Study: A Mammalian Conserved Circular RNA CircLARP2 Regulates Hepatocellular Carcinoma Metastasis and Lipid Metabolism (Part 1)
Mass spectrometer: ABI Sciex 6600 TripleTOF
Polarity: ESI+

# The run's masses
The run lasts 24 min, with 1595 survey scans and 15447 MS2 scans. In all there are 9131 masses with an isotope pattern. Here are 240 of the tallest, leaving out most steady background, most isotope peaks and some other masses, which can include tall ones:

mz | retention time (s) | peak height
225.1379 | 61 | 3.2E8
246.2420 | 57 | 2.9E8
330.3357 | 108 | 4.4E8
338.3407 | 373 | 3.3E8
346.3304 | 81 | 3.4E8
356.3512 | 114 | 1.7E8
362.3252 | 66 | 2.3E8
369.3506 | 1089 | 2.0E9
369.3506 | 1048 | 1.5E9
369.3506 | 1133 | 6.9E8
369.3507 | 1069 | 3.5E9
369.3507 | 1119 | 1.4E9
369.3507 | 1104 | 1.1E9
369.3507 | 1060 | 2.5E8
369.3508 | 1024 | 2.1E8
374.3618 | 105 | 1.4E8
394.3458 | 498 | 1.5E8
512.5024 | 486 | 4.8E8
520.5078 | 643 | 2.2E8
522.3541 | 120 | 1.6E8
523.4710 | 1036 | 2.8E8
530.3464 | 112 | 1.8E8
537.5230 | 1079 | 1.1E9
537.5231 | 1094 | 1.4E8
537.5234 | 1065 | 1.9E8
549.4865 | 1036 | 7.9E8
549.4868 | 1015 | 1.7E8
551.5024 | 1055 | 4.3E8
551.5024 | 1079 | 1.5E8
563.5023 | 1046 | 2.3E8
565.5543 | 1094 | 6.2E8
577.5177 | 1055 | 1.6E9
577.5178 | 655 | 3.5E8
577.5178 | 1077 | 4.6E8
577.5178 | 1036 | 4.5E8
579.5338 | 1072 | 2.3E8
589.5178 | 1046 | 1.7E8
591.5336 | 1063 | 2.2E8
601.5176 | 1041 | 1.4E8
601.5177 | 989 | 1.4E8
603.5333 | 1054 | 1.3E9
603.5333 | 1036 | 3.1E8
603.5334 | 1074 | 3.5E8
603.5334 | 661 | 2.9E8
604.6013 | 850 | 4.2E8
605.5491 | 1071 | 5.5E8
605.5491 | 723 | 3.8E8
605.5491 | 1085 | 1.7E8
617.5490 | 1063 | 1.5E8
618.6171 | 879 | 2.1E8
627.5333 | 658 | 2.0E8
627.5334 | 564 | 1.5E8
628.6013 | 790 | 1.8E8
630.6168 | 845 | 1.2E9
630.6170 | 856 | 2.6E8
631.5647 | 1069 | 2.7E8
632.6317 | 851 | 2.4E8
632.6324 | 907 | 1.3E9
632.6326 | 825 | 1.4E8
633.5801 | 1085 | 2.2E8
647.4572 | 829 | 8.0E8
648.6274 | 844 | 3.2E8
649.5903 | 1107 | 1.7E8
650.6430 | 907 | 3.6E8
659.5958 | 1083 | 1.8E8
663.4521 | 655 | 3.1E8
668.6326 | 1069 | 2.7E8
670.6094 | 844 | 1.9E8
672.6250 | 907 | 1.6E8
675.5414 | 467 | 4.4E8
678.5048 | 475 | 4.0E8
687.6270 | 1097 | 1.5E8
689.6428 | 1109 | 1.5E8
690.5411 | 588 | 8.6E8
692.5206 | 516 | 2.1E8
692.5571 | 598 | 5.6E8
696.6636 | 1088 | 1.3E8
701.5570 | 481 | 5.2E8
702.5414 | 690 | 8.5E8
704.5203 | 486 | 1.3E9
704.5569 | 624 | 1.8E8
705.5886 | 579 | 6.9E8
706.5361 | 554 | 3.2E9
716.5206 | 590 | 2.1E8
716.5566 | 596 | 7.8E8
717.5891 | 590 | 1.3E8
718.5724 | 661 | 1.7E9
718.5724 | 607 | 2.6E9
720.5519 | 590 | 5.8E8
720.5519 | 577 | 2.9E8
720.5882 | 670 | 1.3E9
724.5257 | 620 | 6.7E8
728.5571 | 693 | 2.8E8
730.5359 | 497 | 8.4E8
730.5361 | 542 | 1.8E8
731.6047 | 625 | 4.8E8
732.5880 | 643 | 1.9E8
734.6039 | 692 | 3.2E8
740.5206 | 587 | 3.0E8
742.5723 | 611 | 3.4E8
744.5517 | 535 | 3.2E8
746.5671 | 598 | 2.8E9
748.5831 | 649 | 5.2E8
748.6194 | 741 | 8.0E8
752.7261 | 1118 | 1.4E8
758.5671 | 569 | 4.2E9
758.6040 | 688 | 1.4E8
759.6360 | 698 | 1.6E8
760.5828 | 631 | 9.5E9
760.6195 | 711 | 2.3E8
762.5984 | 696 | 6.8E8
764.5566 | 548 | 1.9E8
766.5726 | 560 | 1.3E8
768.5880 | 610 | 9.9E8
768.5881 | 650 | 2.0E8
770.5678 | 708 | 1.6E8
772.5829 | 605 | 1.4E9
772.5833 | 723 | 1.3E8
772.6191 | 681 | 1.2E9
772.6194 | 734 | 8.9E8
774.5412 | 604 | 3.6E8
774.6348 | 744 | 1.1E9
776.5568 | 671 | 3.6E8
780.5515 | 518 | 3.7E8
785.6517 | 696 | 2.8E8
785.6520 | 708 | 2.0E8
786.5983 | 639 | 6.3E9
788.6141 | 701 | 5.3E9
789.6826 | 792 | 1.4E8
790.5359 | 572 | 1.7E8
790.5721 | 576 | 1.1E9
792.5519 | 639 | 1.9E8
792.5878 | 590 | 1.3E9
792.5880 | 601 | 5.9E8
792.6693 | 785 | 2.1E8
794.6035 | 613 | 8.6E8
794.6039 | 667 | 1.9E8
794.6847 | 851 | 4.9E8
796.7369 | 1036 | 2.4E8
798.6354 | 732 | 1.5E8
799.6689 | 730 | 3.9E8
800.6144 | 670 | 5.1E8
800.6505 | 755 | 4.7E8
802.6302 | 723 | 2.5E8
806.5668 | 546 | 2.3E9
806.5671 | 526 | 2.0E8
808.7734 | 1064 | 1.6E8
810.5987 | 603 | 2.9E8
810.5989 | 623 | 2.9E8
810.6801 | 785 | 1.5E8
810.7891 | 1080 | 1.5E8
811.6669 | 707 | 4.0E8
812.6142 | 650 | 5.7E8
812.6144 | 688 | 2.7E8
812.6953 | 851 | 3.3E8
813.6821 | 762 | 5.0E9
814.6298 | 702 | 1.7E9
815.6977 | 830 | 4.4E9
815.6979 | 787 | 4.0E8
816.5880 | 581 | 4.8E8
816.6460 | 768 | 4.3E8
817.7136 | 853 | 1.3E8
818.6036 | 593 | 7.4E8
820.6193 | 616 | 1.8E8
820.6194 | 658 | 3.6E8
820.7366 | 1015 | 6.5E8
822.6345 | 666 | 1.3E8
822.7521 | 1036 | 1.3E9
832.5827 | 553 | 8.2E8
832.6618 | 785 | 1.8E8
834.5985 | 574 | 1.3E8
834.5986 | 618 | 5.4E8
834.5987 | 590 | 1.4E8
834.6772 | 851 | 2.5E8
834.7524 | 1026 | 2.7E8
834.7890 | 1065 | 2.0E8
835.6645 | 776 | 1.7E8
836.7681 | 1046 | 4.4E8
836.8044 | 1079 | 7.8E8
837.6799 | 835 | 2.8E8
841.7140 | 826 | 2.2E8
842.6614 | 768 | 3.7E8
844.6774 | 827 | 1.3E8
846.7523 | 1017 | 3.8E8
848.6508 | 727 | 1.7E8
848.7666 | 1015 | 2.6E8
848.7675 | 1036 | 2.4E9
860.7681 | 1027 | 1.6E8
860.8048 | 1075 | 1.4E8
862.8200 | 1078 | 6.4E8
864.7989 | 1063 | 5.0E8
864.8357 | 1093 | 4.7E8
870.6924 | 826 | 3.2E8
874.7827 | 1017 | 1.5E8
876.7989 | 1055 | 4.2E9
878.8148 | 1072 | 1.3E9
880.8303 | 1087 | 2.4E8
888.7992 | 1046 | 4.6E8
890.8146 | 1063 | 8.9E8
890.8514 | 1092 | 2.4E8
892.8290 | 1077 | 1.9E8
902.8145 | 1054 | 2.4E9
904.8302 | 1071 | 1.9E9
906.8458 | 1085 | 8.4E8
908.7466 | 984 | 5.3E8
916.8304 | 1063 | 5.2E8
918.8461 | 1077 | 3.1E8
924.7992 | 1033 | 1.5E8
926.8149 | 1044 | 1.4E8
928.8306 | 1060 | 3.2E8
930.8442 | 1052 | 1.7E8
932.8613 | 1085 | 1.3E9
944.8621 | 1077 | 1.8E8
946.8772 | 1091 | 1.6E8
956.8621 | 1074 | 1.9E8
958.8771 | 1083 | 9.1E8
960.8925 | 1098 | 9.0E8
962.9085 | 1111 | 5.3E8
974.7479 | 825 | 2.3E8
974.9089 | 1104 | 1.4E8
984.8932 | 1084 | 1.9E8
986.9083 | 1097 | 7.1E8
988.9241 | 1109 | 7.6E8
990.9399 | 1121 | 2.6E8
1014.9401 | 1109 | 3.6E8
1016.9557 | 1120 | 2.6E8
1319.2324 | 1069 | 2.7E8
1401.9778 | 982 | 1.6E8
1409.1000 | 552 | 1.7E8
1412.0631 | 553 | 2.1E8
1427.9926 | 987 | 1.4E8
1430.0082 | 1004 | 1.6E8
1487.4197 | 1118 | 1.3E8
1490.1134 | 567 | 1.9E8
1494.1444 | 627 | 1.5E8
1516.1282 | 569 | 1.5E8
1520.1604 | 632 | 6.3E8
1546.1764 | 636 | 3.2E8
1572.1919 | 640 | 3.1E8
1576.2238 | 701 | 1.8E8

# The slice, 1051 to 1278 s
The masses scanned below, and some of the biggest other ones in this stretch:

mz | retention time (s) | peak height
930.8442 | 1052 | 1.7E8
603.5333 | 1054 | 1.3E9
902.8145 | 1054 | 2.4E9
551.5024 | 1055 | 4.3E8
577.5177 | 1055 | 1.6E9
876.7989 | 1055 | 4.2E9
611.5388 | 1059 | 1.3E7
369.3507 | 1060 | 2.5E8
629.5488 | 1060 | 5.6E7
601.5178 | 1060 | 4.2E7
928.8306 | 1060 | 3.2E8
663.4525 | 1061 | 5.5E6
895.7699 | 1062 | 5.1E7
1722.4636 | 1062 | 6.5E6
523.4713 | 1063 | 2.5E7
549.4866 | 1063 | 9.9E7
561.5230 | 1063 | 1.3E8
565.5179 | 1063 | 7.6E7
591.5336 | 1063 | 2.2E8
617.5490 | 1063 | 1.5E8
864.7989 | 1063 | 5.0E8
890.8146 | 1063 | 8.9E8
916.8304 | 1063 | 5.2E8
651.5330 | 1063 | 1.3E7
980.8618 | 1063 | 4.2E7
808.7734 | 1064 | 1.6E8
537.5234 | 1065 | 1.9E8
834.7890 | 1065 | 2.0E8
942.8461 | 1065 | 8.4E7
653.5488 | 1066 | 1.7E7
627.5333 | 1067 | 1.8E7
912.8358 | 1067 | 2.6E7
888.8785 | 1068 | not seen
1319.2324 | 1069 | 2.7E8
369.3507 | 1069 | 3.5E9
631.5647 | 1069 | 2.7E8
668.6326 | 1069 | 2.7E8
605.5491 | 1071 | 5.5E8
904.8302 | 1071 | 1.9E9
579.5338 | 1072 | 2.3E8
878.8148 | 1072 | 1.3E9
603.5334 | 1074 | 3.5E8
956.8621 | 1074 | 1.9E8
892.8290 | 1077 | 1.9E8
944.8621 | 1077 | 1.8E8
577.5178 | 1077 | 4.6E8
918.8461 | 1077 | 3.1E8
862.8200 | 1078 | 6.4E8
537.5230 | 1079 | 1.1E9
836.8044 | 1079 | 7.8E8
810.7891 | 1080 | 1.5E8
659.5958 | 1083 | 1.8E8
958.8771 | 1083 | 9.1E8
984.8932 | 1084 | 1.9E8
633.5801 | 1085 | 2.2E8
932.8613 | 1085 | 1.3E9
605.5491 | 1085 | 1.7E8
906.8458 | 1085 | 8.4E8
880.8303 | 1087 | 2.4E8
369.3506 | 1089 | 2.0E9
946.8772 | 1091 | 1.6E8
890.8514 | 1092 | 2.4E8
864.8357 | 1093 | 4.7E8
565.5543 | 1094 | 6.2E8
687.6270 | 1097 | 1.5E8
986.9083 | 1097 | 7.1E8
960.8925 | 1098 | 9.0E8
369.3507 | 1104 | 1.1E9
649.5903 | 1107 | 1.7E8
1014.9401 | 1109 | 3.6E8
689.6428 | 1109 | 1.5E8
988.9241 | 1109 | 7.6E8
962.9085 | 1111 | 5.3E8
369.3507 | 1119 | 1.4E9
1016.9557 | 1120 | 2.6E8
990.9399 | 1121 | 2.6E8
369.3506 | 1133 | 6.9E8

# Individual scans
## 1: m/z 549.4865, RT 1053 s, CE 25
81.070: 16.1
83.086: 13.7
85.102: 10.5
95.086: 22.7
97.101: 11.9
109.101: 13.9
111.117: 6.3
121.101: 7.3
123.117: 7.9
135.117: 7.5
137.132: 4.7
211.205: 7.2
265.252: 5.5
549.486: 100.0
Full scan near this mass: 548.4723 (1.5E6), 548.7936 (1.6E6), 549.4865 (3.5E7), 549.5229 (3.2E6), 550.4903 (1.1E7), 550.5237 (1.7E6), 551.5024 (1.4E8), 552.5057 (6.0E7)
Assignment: Composition C35H65O4+; not identified further. Class: Glycerolipids.
Peak assignments: m/z 549.486 C35H65O4+ (precursor); m/z 265.252 C18H33O+; m/z 211.205 C14H27O+; m/z 137.132 C10H17+; m/z 135.117 C10H15+; m/z 123.117 C9H15+; m/z 121.101 C9H13+; m/z 111.117 C8H15+; m/z 109.101 C8H13+; m/z 97.101 C7H13+; m/z 95.086 C7H11+; m/z 85.102 C6H13+; m/z 83.086 C6H11+; m/z 81.070 C6H9+

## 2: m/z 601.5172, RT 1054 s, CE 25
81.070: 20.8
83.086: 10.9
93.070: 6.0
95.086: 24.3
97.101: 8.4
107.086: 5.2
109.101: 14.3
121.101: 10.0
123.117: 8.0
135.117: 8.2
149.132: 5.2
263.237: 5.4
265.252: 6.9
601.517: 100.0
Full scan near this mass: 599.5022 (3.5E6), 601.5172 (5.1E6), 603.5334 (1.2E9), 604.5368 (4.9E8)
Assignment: Composition C39H69O4+; not identified further. Class: Glycerolipids.
Peak assignments: m/z 601.517 C39H69O4+ (precursor); m/z 265.252 C18H33O+; m/z 263.237 C18H31O+; m/z 149.132 C11H17+; m/z 135.117 C10H15+; m/z 123.117 C9H15+; m/z 121.101 C9H13+; m/z 109.101 C8H13+; m/z 107.086 C8H11+; m/z 97.101 C7H13+; m/z 95.086 C7H11+; m/z 93.070 C7H9+; m/z 83.086 C6H11+; m/z 81.070 C6H9+

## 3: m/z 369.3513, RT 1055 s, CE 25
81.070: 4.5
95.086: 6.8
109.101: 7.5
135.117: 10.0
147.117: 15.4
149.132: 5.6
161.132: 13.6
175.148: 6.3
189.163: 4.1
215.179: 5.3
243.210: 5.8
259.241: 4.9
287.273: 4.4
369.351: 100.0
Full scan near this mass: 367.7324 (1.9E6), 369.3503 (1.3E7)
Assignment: Composition C27H45+; not identified further. Class: Steroids and steroid derivatives.
Peak assignments: m/z 369.351 C27H45+ (precursor); m/z 287.273 C21H35+; m/z 259.241 C19H31+; m/z 243.210 C18H27+; m/z 215.179 C16H23+; m/z 189.163 C14H21+; m/z 175.148 C13H19+; m/z 161.132 C12H17+; m/z 149.132 C11H17+; m/z 147.117 C11H15+; m/z 135.117 C10H15+; m/z 109.101 C8H13+; m/z 95.086 C7H11+; m/z 81.070 C6H9+

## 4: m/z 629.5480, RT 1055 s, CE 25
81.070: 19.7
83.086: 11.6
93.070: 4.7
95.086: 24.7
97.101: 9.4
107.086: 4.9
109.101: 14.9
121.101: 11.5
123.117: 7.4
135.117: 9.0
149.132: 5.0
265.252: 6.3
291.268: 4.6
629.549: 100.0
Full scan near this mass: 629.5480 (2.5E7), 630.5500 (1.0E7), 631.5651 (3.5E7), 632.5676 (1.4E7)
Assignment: Tentative composition C41H73O4+.
Peak assignments: m/z 629.549 C41H73O4+ (precursor); m/z 291.268 C20H35O+; m/z 265.252 C18H33O+; m/z 149.132 C11H17+; m/z 135.117 C10H15+; m/z 123.117 C9H15+; m/z 121.101 C9H13+; m/z 109.101 C8H13+; m/z 107.086 C8H11+; m/z 97.101 C7H13+; m/z 95.086 C7H11+; m/z 93.070 C7H9+; m/z 83.086 C6H11+; m/z 81.070 C6H9+

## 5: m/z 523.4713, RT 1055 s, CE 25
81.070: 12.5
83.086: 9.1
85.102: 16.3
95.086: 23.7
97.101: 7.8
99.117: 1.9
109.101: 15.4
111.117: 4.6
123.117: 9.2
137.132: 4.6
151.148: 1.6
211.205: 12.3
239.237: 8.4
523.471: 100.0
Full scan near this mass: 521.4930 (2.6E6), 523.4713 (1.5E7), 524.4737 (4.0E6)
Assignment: Tentative composition C33H63O4+.
Peak assignments: m/z 523.471 C33H63O4+ (precursor); m/z 239.237 C16H31O+; m/z 211.205 C14H27O+; m/z 151.148 C11H19+; m/z 137.132 C10H17+; m/z 123.117 C9H15+; m/z 111.117 C8H15+; m/z 109.101 C8H13+; m/z 99.117 C7H15+; m/z 97.101 C7H13+; m/z 95.086 C7H11+; m/z 85.102 C6H13+; m/z 83.086 C6H11+; m/z 81.070 C6H9+

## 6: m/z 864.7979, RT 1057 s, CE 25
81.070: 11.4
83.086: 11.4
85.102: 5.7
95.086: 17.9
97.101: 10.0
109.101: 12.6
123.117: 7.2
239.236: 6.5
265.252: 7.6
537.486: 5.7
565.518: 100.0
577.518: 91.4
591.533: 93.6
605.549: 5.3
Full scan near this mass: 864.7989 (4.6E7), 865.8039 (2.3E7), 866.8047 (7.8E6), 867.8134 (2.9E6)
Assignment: Lipid: TG 51:1 (C54H102O6, [M+NH4]+). Only the total of carbons and double bonds is known.
Peak assignments: m/z 605.549 C39H73O4+; m/z 591.533 C38H71O4+; m/z 577.518 C37H69O4+; m/z 565.518 C36H69O4+; m/z 265.252 C18H33O+; m/z 239.236 C16H31O+; m/z 123.117 C9H15+; m/z 109.101 C8H13+; m/z 97.101 C7H13+; m/z 95.086 C7H11+; m/z 85.102 C6H13+; m/z 83.086 C6H11+; m/z 81.070 C6H9+

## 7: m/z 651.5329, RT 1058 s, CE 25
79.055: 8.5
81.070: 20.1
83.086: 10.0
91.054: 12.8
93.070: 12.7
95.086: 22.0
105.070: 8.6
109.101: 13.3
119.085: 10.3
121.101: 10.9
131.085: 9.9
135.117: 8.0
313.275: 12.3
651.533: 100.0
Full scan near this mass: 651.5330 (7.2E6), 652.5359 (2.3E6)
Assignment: C43H71O4+; most likely C43H72O5 as [M+H-H2O]+. No structure assigned. Class: Glycerolipids.
Peak assignments: m/z 651.533 C43H71O4+ (precursor); m/z 313.275 C19H37O3+; m/z 135.117 C10H15+; m/z 131.085 C10H11+; m/z 121.101 C9H13+; m/z 119.085 C9H11+; m/z 109.101 C8H13+; m/z 105.070 C8H9+; m/z 95.086 C7H11+; m/z 93.070 C7H9+; m/z 91.054 C7H7+; m/z 83.086 C6H11+; m/z 81.070 C6H9+; m/z 79.055 C6H7+

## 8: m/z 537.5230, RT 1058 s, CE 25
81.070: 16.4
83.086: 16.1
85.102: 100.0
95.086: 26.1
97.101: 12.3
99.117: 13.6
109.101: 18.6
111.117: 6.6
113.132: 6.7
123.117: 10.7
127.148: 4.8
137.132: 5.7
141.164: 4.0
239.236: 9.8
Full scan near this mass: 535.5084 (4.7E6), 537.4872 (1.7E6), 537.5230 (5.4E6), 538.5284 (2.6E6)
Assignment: Formula only (level 4): ion C35H69O3+; adduct uncertain.
Peak assignments: m/z 239.236 C16H31O+; m/z 137.132 C10H17+; m/z 127.148 C9H19+; m/z 123.117 C9H15+; m/z 113.132 C8H17+; m/z 111.117 C8H15+; m/z 109.101 C8H13+; m/z 99.117 C7H15+; m/z 97.101 C7H13+; m/z 95.086 C7H11+; m/z 85.102 C6H13+; m/z 83.086 C6H11+; m/z 81.070 C6H9+

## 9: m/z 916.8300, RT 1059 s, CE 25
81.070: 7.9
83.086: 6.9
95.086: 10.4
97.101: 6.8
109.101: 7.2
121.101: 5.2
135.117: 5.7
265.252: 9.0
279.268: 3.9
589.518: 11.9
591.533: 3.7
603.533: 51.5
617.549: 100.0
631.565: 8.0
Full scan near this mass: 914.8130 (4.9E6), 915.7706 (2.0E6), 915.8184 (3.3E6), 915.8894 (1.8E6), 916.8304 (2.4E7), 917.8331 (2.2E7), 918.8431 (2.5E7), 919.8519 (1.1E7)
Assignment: [M+NH4]+ of TG 55:3, C58H106O6 (rule-based lipid annotation).
Peak assignments: m/z 631.565 C41H75O4+; m/z 617.549 C40H73O4+; m/z 603.533 C39H71O4+; m/z 589.518 C38H69O4+; m/z 265.252 C18H33O+; m/z 135.117 C10H15+; m/z 121.101 C9H13+; m/z 109.101 C8H13+; m/z 97.101 C7H13+; m/z 95.086 C7H11+; m/z 83.086 C6H11+; m/z 81.070 C6H9+

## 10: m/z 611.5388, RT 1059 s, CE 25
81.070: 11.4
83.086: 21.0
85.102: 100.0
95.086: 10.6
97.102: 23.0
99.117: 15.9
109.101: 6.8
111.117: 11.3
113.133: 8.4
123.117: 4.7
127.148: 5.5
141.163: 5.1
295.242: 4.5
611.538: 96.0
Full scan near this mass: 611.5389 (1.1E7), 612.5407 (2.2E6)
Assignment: Composition C41H71O3+; not identified further. This ion alone may not settle the call.
Peak assignments: m/z 611.538 C41H71O3+ (precursor); m/z 295.242 C22H31+; m/z 141.163 C10H21+; m/z 127.148 C9H19+; m/z 123.117 C9H15+; m/z 113.133 C8H17+; m/z 111.117 C8H15+; m/z 109.101 C8H13+; m/z 99.117 C7H15+; m/z 97.102 C7H13+; m/z 95.086 C7H11+; m/z 85.102 C6H13+; m/z 83.086 C6H11+; m/z 81.070 C6H9+

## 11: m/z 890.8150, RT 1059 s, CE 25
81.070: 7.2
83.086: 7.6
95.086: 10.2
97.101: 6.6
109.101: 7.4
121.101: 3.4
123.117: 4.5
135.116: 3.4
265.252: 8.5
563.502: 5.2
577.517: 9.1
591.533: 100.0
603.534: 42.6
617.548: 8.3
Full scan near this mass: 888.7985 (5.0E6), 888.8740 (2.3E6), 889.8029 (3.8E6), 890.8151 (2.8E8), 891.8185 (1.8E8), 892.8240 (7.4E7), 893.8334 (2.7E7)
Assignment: [M+NH4]+ of TG 53:2, C56H104O6 (rule-based lipid annotation).
Peak assignments: m/z 603.534 C39H71O4+; m/z 591.533 C38H71O4+; m/z 563.502 C36H67O4+; m/z 265.252 C18H33O+; m/z 123.117 C9H15+; m/z 109.101 C8H13+; m/z 97.101 C7H13+; m/z 95.086 C7H11+; m/z 83.086 C6H11+; m/z 81.070 C6H9+

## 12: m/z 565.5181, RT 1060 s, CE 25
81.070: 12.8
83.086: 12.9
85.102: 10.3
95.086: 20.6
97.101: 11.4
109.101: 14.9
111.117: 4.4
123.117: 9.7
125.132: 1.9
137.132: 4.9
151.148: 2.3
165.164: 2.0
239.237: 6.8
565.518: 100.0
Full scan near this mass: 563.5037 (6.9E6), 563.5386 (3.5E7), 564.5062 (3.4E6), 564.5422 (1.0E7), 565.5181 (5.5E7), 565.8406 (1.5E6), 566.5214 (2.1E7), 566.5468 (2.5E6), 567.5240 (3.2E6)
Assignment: Appears at about the same time as scan 6, which has this ion among its fragments, so it may be a piece formed before the scan. Without that clue: Composition C36H69O4+; not identified further. Class: Glycerolipids.
Peak assignments: m/z 565.518 C36H69O4+ (precursor); m/z 239.237 C16H31O+; m/z 165.164 C12H21+; m/z 151.148 C11H19+; m/z 137.132 C10H17+; m/z 125.132 C9H17+; m/z 123.117 C9H15+; m/z 111.117 C8H15+; m/z 109.101 C8H13+; m/z 97.101 C7H13+; m/z 95.086 C7H11+; m/z 85.102 C6H13+; m/z 83.086 C6H11+; m/z 81.070 C6H9+

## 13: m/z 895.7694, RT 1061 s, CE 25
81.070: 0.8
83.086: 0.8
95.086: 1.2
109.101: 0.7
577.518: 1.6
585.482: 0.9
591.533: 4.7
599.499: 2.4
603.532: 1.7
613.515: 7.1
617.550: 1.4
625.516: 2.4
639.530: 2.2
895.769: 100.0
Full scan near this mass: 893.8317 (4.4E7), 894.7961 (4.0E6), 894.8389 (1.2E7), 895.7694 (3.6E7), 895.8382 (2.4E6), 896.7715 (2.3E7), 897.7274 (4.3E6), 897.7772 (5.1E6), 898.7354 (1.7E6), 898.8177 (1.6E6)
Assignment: Elutes with scan 11, and the two masses fit one molecule, C56H104O6, as [M+NH4]+ there and [M+Na]+ here. That would make the ion C56H104NaO6+.
Peak assignments: m/z 895.769 C56H104NaO6+ (precursor); m/z 625.516 C39H70NaO4+; m/z 613.515 C38H70NaO4+; m/z 603.532 C37H72NaO4+; m/z 599.499 C37H68NaO4+; m/z 109.101 C8H13+; m/z 95.086 C7H11+; m/z 83.086 C6H11+; m/z 81.070 C6H9+

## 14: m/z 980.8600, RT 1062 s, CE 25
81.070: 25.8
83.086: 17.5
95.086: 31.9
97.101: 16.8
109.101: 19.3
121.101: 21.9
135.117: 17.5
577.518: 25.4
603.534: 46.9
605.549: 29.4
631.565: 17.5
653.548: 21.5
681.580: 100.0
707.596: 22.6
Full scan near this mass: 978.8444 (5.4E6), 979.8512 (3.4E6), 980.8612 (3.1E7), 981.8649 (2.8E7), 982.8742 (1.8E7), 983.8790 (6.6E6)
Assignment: Level 3: TG 60:6 | C63H110O6 | [M+NH4]+.
Peak assignments: m/z 707.596 C47H79O4+; m/z 681.580 C45H77O4+; m/z 631.565 C41H75O4+; m/z 605.549 C39H73O4+; m/z 603.534 C39H71O4+; m/z 577.518 C37H69O4+; m/z 135.117 C10H15+; m/z 121.101 C9H13+; m/z 109.101 C8H13+; m/z 97.101 C7H13+; m/z 95.086 C7H11+; m/z 83.086 C6H11+; m/z 81.070 C6H9+

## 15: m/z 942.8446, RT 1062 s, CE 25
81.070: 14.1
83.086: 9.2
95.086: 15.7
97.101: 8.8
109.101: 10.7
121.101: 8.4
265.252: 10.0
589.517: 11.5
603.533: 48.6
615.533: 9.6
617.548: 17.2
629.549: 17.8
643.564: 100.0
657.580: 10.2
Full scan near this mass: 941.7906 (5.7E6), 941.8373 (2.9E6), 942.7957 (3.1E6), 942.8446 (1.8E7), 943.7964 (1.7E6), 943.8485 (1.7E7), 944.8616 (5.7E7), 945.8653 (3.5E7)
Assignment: Tentative composition C60H112NO6+.
Peak assignments: m/z 657.580 C43H77O4+; m/z 643.564 C42H75O4+; m/z 629.549 C41H73O4+; m/z 615.533 C40H71O4+; m/z 603.533 C39H71O4+; m/z 265.252 C18H33O+; m/z 121.101 C9H13+; m/z 109.101 C8H13+; m/z 97.101 C7H13+; m/z 95.086 C7H11+; m/z 83.086 C6H11+; m/z 81.070 C6H9+

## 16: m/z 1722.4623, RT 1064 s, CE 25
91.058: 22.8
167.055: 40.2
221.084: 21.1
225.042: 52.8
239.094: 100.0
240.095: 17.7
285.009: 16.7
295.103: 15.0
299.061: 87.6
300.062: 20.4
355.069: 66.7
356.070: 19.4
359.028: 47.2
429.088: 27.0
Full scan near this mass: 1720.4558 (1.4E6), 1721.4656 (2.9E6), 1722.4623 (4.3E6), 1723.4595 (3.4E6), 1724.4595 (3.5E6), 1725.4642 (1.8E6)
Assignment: Likely siloxane background ion.

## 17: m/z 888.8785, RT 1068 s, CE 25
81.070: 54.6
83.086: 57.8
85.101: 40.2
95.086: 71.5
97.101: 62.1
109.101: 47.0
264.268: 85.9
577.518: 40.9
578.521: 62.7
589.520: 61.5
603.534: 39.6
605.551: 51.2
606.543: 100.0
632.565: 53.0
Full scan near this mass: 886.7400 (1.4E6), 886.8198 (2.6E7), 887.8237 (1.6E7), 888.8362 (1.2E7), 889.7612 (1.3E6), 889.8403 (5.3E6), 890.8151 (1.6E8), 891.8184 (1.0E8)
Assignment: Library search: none. Formula: undetermined. Fragments with one fitting formula: 109.101 C8H13+, 97.101 C7H13+, 95.086 C7H11+, 85.101 C6H13+, 83.086 C6H11+, 81.070 C6H9+.

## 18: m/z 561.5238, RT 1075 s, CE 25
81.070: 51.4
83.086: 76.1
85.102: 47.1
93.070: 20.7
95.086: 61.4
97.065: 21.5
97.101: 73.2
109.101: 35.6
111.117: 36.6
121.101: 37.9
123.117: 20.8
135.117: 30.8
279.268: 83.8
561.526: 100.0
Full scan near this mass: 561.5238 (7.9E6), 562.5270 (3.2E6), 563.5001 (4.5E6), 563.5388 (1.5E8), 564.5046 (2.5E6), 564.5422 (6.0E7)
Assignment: C37H69O3+; most likely C37H68O3 as [M+H]+. No structure assigned.
Peak assignments: m/z 561.526 C37H69O3+ (precursor); m/z 279.268 C19H35O+; m/z 135.117 C10H15+; m/z 123.117 C9H15+; m/z 121.101 C9H13+; m/z 111.117 C8H15+; m/z 109.101 C8H13+; m/z 97.101 C7H13+; m/z 97.065 C6H9O+; m/z 95.086 C7H11+; m/z 93.070 C7H9+; m/z 85.102 C6H13+; m/z 83.086 C6H11+; m/z 81.070 C6H9+

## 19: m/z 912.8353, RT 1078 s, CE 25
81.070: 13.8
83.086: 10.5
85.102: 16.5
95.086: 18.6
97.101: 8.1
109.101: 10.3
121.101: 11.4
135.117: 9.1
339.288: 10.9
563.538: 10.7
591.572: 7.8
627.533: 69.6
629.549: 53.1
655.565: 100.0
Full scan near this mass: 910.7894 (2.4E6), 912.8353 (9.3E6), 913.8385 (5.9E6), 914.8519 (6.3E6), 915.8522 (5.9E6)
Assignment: Tentative composition C59H110NO5+.
Peak assignments: m/z 655.565 C43H75O4+; m/z 629.549 C41H73O4+; m/z 627.533 C41H71O4+; m/z 591.572 C39H75O3+; m/z 563.538 C37H71O3+; m/z 135.117 C10H15+; m/z 121.101 C9H13+; m/z 109.101 C8H13+; m/z 97.101 C7H13+; m/z 95.086 C7H11+; m/z 85.102 C6H13+; m/z 83.086 C6H11+; m/z 81.070 C6H9+

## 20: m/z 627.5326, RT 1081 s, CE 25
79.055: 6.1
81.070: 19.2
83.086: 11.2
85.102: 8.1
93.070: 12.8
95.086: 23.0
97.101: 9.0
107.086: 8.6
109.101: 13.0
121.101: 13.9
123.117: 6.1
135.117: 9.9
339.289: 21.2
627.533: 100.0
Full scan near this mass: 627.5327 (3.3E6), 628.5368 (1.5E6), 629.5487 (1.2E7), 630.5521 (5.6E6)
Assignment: C41H71O4+; most likely C41H72O5 as [M+H-H2O]+. No structure assigned. Class: Glycerolipids.
Peak assignments: m/z 627.533 C41H71O4+ (precursor); m/z 339.289 C21H39O3+; m/z 135.117 C10H15+; m/z 123.117 C9H15+; m/z 121.101 C9H13+; m/z 109.101 C8H13+; m/z 107.086 C8H11+; m/z 97.101 C7H13+; m/z 95.086 C7H11+; m/z 93.070 C7H9+; m/z 85.102 C6H13+; m/z 83.086 C6H11+; m/z 81.070 C6H9+; m/z 79.055 C6H7+

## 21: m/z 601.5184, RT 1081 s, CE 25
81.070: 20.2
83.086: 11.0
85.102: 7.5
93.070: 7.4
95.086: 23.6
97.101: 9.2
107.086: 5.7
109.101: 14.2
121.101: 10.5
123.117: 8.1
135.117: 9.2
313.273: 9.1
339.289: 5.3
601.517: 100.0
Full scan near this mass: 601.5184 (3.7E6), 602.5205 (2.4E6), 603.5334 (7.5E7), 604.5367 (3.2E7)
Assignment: Composition C39H69O4+; not identified further. Class: Glycerolipids.
Peak assignments: m/z 601.517 C39H69O4+ (precursor); m/z 339.289 C21H39O3+; m/z 313.273 C19H37O3+; m/z 135.117 C10H15+; m/z 123.117 C9H15+; m/z 121.101 C9H13+; m/z 109.101 C8H13+; m/z 107.086 C8H11+; m/z 97.101 C7H13+; m/z 95.086 C7H11+; m/z 93.070 C7H9+; m/z 85.102 C6H13+; m/z 83.086 C6H11+; m/z 81.070 C6H9+

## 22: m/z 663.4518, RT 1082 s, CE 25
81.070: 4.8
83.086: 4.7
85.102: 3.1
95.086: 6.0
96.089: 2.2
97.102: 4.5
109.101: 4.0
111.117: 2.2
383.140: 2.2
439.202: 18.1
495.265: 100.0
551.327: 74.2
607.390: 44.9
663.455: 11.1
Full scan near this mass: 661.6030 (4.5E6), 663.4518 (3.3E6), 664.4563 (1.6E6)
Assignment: Putatively Tris(2,4-di-tert-butylphenyl)phosphate (C42H63O4P, [M+H]+): CC(C)(C)c1ccc(OP(=O)(Oc2ccc(C(C)(C)C)cc2C(C)(C)C)Oc2ccc(C(C)(C)C)cc2C(C)(C)C)c(C(C)(C)C)c1.
Peak assignments: m/z 663.455 C42H64O4P+ (precursor); m/z 607.390 C38H56O4P+; m/z 551.327 C34H48O4P+; m/z 495.265 C30H40O4P+; m/z 439.202 C26H32O4P+; m/z 383.140 C22H24O4P+

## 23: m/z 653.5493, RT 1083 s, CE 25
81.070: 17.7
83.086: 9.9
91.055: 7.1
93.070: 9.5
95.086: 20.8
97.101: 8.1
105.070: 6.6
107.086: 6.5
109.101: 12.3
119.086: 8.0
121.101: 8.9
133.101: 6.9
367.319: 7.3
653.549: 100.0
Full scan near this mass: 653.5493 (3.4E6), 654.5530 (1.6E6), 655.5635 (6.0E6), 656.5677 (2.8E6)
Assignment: Tentative composition C41H74NaO4+. This ion alone may not settle the call.
Peak assignments: m/z 653.549 C41H74NaO4+ (precursor); m/z 367.319 C21H44NaO3+; m/z 133.101 C10H13+; m/z 121.101 C9H13+; m/z 119.086 C9H11+; m/z 109.101 C8H13+; m/z 107.086 C8H11+; m/z 105.070 C8H9+; m/z 97.101 C7H13+; m/z 95.086 C7H11+; m/z 93.070 C7H9+; m/z 91.055 C7H7+; m/z 83.086 C6H11+; m/z 81.070 C6H9+

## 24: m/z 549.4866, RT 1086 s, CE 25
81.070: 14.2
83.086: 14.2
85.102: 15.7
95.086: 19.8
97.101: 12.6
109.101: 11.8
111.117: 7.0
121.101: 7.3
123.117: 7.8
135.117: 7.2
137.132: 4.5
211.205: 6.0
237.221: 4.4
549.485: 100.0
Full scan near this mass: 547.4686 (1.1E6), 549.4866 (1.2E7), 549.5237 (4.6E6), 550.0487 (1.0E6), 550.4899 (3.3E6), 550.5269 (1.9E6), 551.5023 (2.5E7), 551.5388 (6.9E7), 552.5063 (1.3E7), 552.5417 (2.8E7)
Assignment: Composition C35H65O4+; not identified further. Class: Glycerolipids.
Peak assignments: m/z 549.485 C35H65O4+ (precursor); m/z 237.221 C16H29O+; m/z 211.205 C14H27O+; m/z 137.132 C10H17+; m/z 135.117 C10H15+; m/z 123.117 C9H15+; m/z 121.101 C9H13+; m/z 111.117 C8H15+; m/z 109.101 C8H13+; m/z 97.101 C7H13+; m/z 95.086 C7H11+; m/z 85.102 C6H13+; m/z 83.086 C6H11+; m/z 81.070 C6H9+

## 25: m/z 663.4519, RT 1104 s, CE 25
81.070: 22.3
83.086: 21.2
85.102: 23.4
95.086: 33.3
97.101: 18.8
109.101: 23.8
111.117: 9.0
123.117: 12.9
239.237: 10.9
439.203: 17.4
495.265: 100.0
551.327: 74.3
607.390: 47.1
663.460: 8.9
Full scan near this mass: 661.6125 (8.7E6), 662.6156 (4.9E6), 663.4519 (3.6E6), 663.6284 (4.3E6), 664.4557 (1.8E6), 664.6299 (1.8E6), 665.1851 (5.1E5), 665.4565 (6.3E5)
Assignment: Tentatively Tris(2,4-di-tert-butylphenyl)phosphate, CC(C)(C)c1ccc(OP(=O)(Oc2ccc(C(C)(C)C)cc2C(C)(C)C)Oc2ccc(C(C)(C)C)cc2C(C)(C)C)c(C(C)(C)C)c1 or a related isomer (C42H63O4P, [M+H]+). The spectrum may be mixed.
Peak assignments: m/z 663.460 C42H64O4P+ (precursor); m/z 607.390 C38H56O4P+; m/z 551.327 C34H48O4P+; m/z 495.265 C30H40O4P+; m/z 439.203 C26H32O4P+; m/z 239.237 C16H31O+; m/z 123.117 C9H15+; m/z 111.117 C8H15+; m/z 109.101 C8H13+; m/z 97.101 C7H13+; m/z 95.086 C7H11+; m/z 85.102 C6H13+; m/z 83.086 C6H11+; m/z 81.070 C6H9+
Structure candidates for C42H63O4P [M+H]+, most likely first: Tris(2,4-di-tert-butylphenyl)phosphate, CC(C)(C)c1ccc(OP(=O)(Oc2ccc(C(C)(C)C)cc2C(C)(C)C)Oc2ccc(C(C)(C)C)cc2C(C)(C)C)c(C(C)(C)C)c1 (0.46); tris(3,5-ditert-butylphenyl) phosphate, CC(C)(C)c1cc(OP(=O)(Oc2cc(C(C)(C)C)cc(C(C)(C)C)c2)Oc2cc(C(C)(C)C)cc(C(C)(C)C)c2)cc(C(C)(C)C)c1 (0.04); other (0.50)

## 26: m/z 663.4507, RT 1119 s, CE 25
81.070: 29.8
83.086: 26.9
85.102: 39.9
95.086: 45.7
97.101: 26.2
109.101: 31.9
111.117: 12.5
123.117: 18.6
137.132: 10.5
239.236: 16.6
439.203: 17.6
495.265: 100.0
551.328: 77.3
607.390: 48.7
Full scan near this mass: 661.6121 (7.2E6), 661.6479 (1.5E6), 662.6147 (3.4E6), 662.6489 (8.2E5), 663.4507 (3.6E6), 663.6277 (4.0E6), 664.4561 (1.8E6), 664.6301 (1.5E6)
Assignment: Tentative composition C42H64O4P+. This spectrum alone may not be enough to confirm it. The spectrum may be mixed.
Peak assignments: m/z 607.390 C38H56O4P+; m/z 551.328 C34H48O4P+; m/z 495.265 C30H40O4P+; m/z 439.203 C26H32O4P+; m/z 239.236 C16H31O+; m/z 137.132 C10H17+; m/z 123.117 C9H15+; m/z 111.117 C8H15+; m/z 109.101 C8H13+; m/z 97.101 C7H13+; m/z 95.086 C7H11+; m/z 85.102 C6H13+; m/z 83.086 C6H11+; m/z 81.070 C6H9+
Structure candidates for C42H63O4P [M+H]+, most likely first: Tris(2,4-di-tert-butylphenyl)phosphate, CC(C)(C)c1ccc(OP(=O)(Oc2ccc(C(C)(C)C)cc2C(C)(C)C)Oc2ccc(C(C)(C)C)cc2C(C)(C)C)c(C(C)(C)C)c1 (0.36); tris(3,5-ditert-butylphenyl) phosphate, CC(C)(C)c1cc(OP(=O)(Oc2cc(C(C)(C)C)cc(C(C)(C)C)c2)Oc2cc(C(C)(C)C)cc(C(C)(C)C)c2)cc(C(C)(C)C)c1 (0.08); other (0.56)

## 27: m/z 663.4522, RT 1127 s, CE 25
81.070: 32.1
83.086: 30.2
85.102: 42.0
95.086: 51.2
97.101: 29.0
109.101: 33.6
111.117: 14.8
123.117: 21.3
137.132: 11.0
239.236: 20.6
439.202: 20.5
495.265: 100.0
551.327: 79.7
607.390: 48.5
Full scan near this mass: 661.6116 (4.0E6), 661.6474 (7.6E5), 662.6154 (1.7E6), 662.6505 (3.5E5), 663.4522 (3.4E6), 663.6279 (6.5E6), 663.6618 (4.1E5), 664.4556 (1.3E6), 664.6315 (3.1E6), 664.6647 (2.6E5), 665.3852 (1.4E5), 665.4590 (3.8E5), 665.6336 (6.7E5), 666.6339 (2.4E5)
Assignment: Tentative composition C42H64O4P+. This spectrum alone may not be enough to confirm it. The spectrum may be mixed.
Peak assignments: m/z 607.390 C38H56O4P+; m/z 551.327 C34H48O4P+; m/z 495.265 C30H40O4P+; m/z 439.202 C26H32O4P+; m/z 239.236 C16H31O+; m/z 137.132 C10H17+; m/z 123.117 C9H15+; m/z 111.117 C8H15+; m/z 109.101 C8H13+; m/z 97.101 C7H13+; m/z 95.086 C7H11+; m/z 85.102 C6H13+; m/z 83.086 C6H11+; m/z 81.070 C6H9+
Structure candidates for C42H63O4P [M+H]+, most likely first: Tris(2,4-di-tert-butylphenyl)phosphate, CC(C)(C)c1ccc(OP(=O)(Oc2ccc(C(C)(C)C)cc2C(C)(C)C)Oc2ccc(C(C)(C)C)cc2C(C)(C)C)c(C(C)(C)C)c1 (0.36); tris(3,5-ditert-butylphenyl) phosphate, CC(C)(C)c1cc(OP(=O)(Oc2cc(C(C)(C)C)cc(C(C)(C)C)c2)Oc2cc(C(C)(C)C)cc(C(C)(C)C)c2)cc(C(C)(C)C)c1 (0.08); other (0.56)

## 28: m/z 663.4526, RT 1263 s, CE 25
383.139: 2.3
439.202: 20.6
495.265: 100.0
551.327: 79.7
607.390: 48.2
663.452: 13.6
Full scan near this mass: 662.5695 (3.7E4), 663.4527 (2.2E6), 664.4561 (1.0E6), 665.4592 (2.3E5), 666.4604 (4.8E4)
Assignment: Putatively Tris(2,4-di-tert-butylphenyl)phosphate (C42H63O4P, [M+H]+): CC(C)(C)c1ccc(OP(=O)(Oc2ccc(C(C)(C)C)cc2C(C)(C)C)Oc2ccc(C(C)(C)C)cc2C(C)(C)C)c(C(C)(C)C)c1. Class: Organic phosphoric acids and derivatives.
Peak assignments: m/z 663.452 C42H64O4P+ (precursor); m/z 607.390 C38H56O4P+; m/z 551.327 C34H48O4P+; m/z 495.265 C30H40O4P+; m/z 439.202 C26H32O4P+

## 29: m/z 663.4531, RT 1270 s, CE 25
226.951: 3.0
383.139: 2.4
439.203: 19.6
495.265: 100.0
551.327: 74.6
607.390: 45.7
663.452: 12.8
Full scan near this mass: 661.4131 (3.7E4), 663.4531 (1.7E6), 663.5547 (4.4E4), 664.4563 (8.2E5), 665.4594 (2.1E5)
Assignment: C42H63O4P, seen as [M+H]+. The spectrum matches Tris(2,4-di-tert-butylphenyl)phosphate, CC(C)(C)c1ccc(OP(=O)(Oc2ccc(C(C)(C)C)cc2C(C)(C)C)Oc2ccc(C(C)(C)C)cc2C(C)(C)C)c(C(C)(C)C)c1 (MSI level 2).
Peak assignments: m/z 663.452 C42H64O4P+ (precursor); m/z 607.390 C38H56O4P+; m/z 551.327 C34H48O4P+; m/z 495.265 C30H40O4P+; m/z 439.203 C26H32O4P+

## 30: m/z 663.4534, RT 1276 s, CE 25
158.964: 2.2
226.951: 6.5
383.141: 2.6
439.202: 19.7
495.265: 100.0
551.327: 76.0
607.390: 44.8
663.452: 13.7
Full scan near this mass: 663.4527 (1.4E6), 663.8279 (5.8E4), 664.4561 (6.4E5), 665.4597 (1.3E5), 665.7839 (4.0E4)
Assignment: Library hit: Tris(2,4-di-tert-butylphenyl)phosphate; C42H63O4P; [M+H]+; CC(C)(C)c1ccc(OP(=O)(Oc2ccc(C(C)(C)C)cc2C(C)(C)C)Oc2ccc(C(C)(C)C)cc2C(C)(C)C)c(C(C)(C)C)c1.
Peak assignments: m/z 663.452 C42H64O4P+ (precursor); m/z 607.390 C38H56O4P+; m/z 551.327 C34H48O4P+; m/z 495.265 C30H40O4P+; m/z 439.202 C26H32O4P+; m/z 383.141 C22H24O4P+

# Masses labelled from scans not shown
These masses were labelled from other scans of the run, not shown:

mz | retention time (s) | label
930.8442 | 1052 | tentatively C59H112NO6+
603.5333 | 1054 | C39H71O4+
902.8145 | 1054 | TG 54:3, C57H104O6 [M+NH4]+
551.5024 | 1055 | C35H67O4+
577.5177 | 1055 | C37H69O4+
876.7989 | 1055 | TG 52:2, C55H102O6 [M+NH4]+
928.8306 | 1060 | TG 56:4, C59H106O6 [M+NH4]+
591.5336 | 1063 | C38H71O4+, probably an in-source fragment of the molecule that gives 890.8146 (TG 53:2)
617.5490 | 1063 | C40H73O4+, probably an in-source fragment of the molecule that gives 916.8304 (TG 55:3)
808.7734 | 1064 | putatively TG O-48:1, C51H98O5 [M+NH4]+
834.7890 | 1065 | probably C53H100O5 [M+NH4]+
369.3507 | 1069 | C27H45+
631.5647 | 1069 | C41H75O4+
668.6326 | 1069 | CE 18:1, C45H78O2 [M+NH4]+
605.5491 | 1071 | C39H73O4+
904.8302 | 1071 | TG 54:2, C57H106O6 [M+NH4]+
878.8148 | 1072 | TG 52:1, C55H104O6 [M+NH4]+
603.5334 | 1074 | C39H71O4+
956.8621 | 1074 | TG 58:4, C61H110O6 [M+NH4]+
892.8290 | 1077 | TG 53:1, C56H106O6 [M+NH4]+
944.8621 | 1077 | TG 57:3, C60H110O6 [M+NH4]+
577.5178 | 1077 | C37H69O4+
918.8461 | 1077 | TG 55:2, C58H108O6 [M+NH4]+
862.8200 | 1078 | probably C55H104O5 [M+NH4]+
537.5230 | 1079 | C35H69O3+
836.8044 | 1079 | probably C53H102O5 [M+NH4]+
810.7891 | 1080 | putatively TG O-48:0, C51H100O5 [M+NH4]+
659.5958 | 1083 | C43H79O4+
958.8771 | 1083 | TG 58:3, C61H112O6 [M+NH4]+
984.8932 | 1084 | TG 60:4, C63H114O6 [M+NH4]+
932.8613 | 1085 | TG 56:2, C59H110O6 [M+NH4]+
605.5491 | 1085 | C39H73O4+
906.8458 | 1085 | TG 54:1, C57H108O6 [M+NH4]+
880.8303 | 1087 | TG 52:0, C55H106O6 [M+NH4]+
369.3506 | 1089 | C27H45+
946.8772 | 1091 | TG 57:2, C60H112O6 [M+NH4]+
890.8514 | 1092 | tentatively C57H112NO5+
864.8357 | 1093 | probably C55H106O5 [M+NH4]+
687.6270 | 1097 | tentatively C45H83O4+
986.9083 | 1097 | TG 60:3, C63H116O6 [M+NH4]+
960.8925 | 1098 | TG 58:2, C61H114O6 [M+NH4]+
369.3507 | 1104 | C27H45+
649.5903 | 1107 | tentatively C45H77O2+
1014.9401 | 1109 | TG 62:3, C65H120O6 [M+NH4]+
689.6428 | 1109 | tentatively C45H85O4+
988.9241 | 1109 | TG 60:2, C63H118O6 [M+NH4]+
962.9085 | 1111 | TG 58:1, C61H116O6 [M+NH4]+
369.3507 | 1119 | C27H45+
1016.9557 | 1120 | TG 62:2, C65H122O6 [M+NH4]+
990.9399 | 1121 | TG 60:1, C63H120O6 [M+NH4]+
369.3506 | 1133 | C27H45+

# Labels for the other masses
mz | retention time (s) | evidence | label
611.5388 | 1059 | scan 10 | probably C41H71O3+
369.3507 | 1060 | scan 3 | C27H45+
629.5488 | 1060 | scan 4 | tentatively C41H73O4+
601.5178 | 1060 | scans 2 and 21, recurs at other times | C39H69O4+ (perhaps background, or a peak's tail)
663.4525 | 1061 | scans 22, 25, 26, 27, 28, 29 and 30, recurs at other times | putatively Tris(2,4-di-tert-butylphenyl)phosphate, C42H63O4P [M+H]+, usually a lab contaminant (perhaps background, or a peak's tail)
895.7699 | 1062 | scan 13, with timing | probably [M+Na]+ of the molecule that gives 890.8146 (TG 53:2)
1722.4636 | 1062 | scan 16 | probably a siloxane background ion
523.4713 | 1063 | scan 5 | tentatively C33H63O4+
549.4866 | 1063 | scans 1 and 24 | C35H65O4+
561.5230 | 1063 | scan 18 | probably C37H68O3 [M+H]+
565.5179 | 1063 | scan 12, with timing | C36H69O4+, probably an in-source fragment of the molecule that gives 864.7989 (TG 51:1)
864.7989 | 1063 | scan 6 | TG 51:1, C54H102O6 [M+NH4]+
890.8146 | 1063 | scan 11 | TG 53:2, C56H104O6 [M+NH4]+
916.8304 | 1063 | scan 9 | TG 55:3, C58H106O6 [M+NH4]+
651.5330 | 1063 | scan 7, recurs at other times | probably C43H72O5 [M+H-H2O]+ (perhaps background, or a peak's tail)
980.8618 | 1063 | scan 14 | TG 60:6, C63H110O6 [M+NH4]+
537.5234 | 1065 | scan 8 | C35H69O3+
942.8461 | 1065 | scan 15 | tentatively C60H112NO6+
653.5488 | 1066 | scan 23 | tentatively C41H74NaO4+
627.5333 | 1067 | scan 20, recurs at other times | probably C41H72O5 [M+H-H2O]+ (perhaps background, or a peak's tail)
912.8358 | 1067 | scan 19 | tentatively C59H110NO5+
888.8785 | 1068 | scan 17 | unassigned
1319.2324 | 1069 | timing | probably [2M+NH4]+ of the molecule that gives 668.6326 (CE 18:1)
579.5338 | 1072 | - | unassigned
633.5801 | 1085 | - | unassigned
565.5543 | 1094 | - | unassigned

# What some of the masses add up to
- At 1063 s, 3 masses probably come from one molecule, TG 53:2 (C56H104O6): 890.8146 [M+NH4]+, 895.7699 [M+Na]+ and 591.5336 fragment.
- At 1063 s, 2 masses probably come from one molecule, TG 55:3 (C58H106O6): 916.8304 [M+NH4]+ and 617.5490 fragment.
- At 1063 s, 2 masses probably come from one molecule, TG 51:1 (C54H102O6): 864.7989 [M+NH4]+ and 565.5179 fragment.
- At 1069 s, 2 masses probably come from one molecule, CE 18:1 (C45H78O2): 668.6326 [M+NH4]+ and 1319.2324 [2M+NH4]+.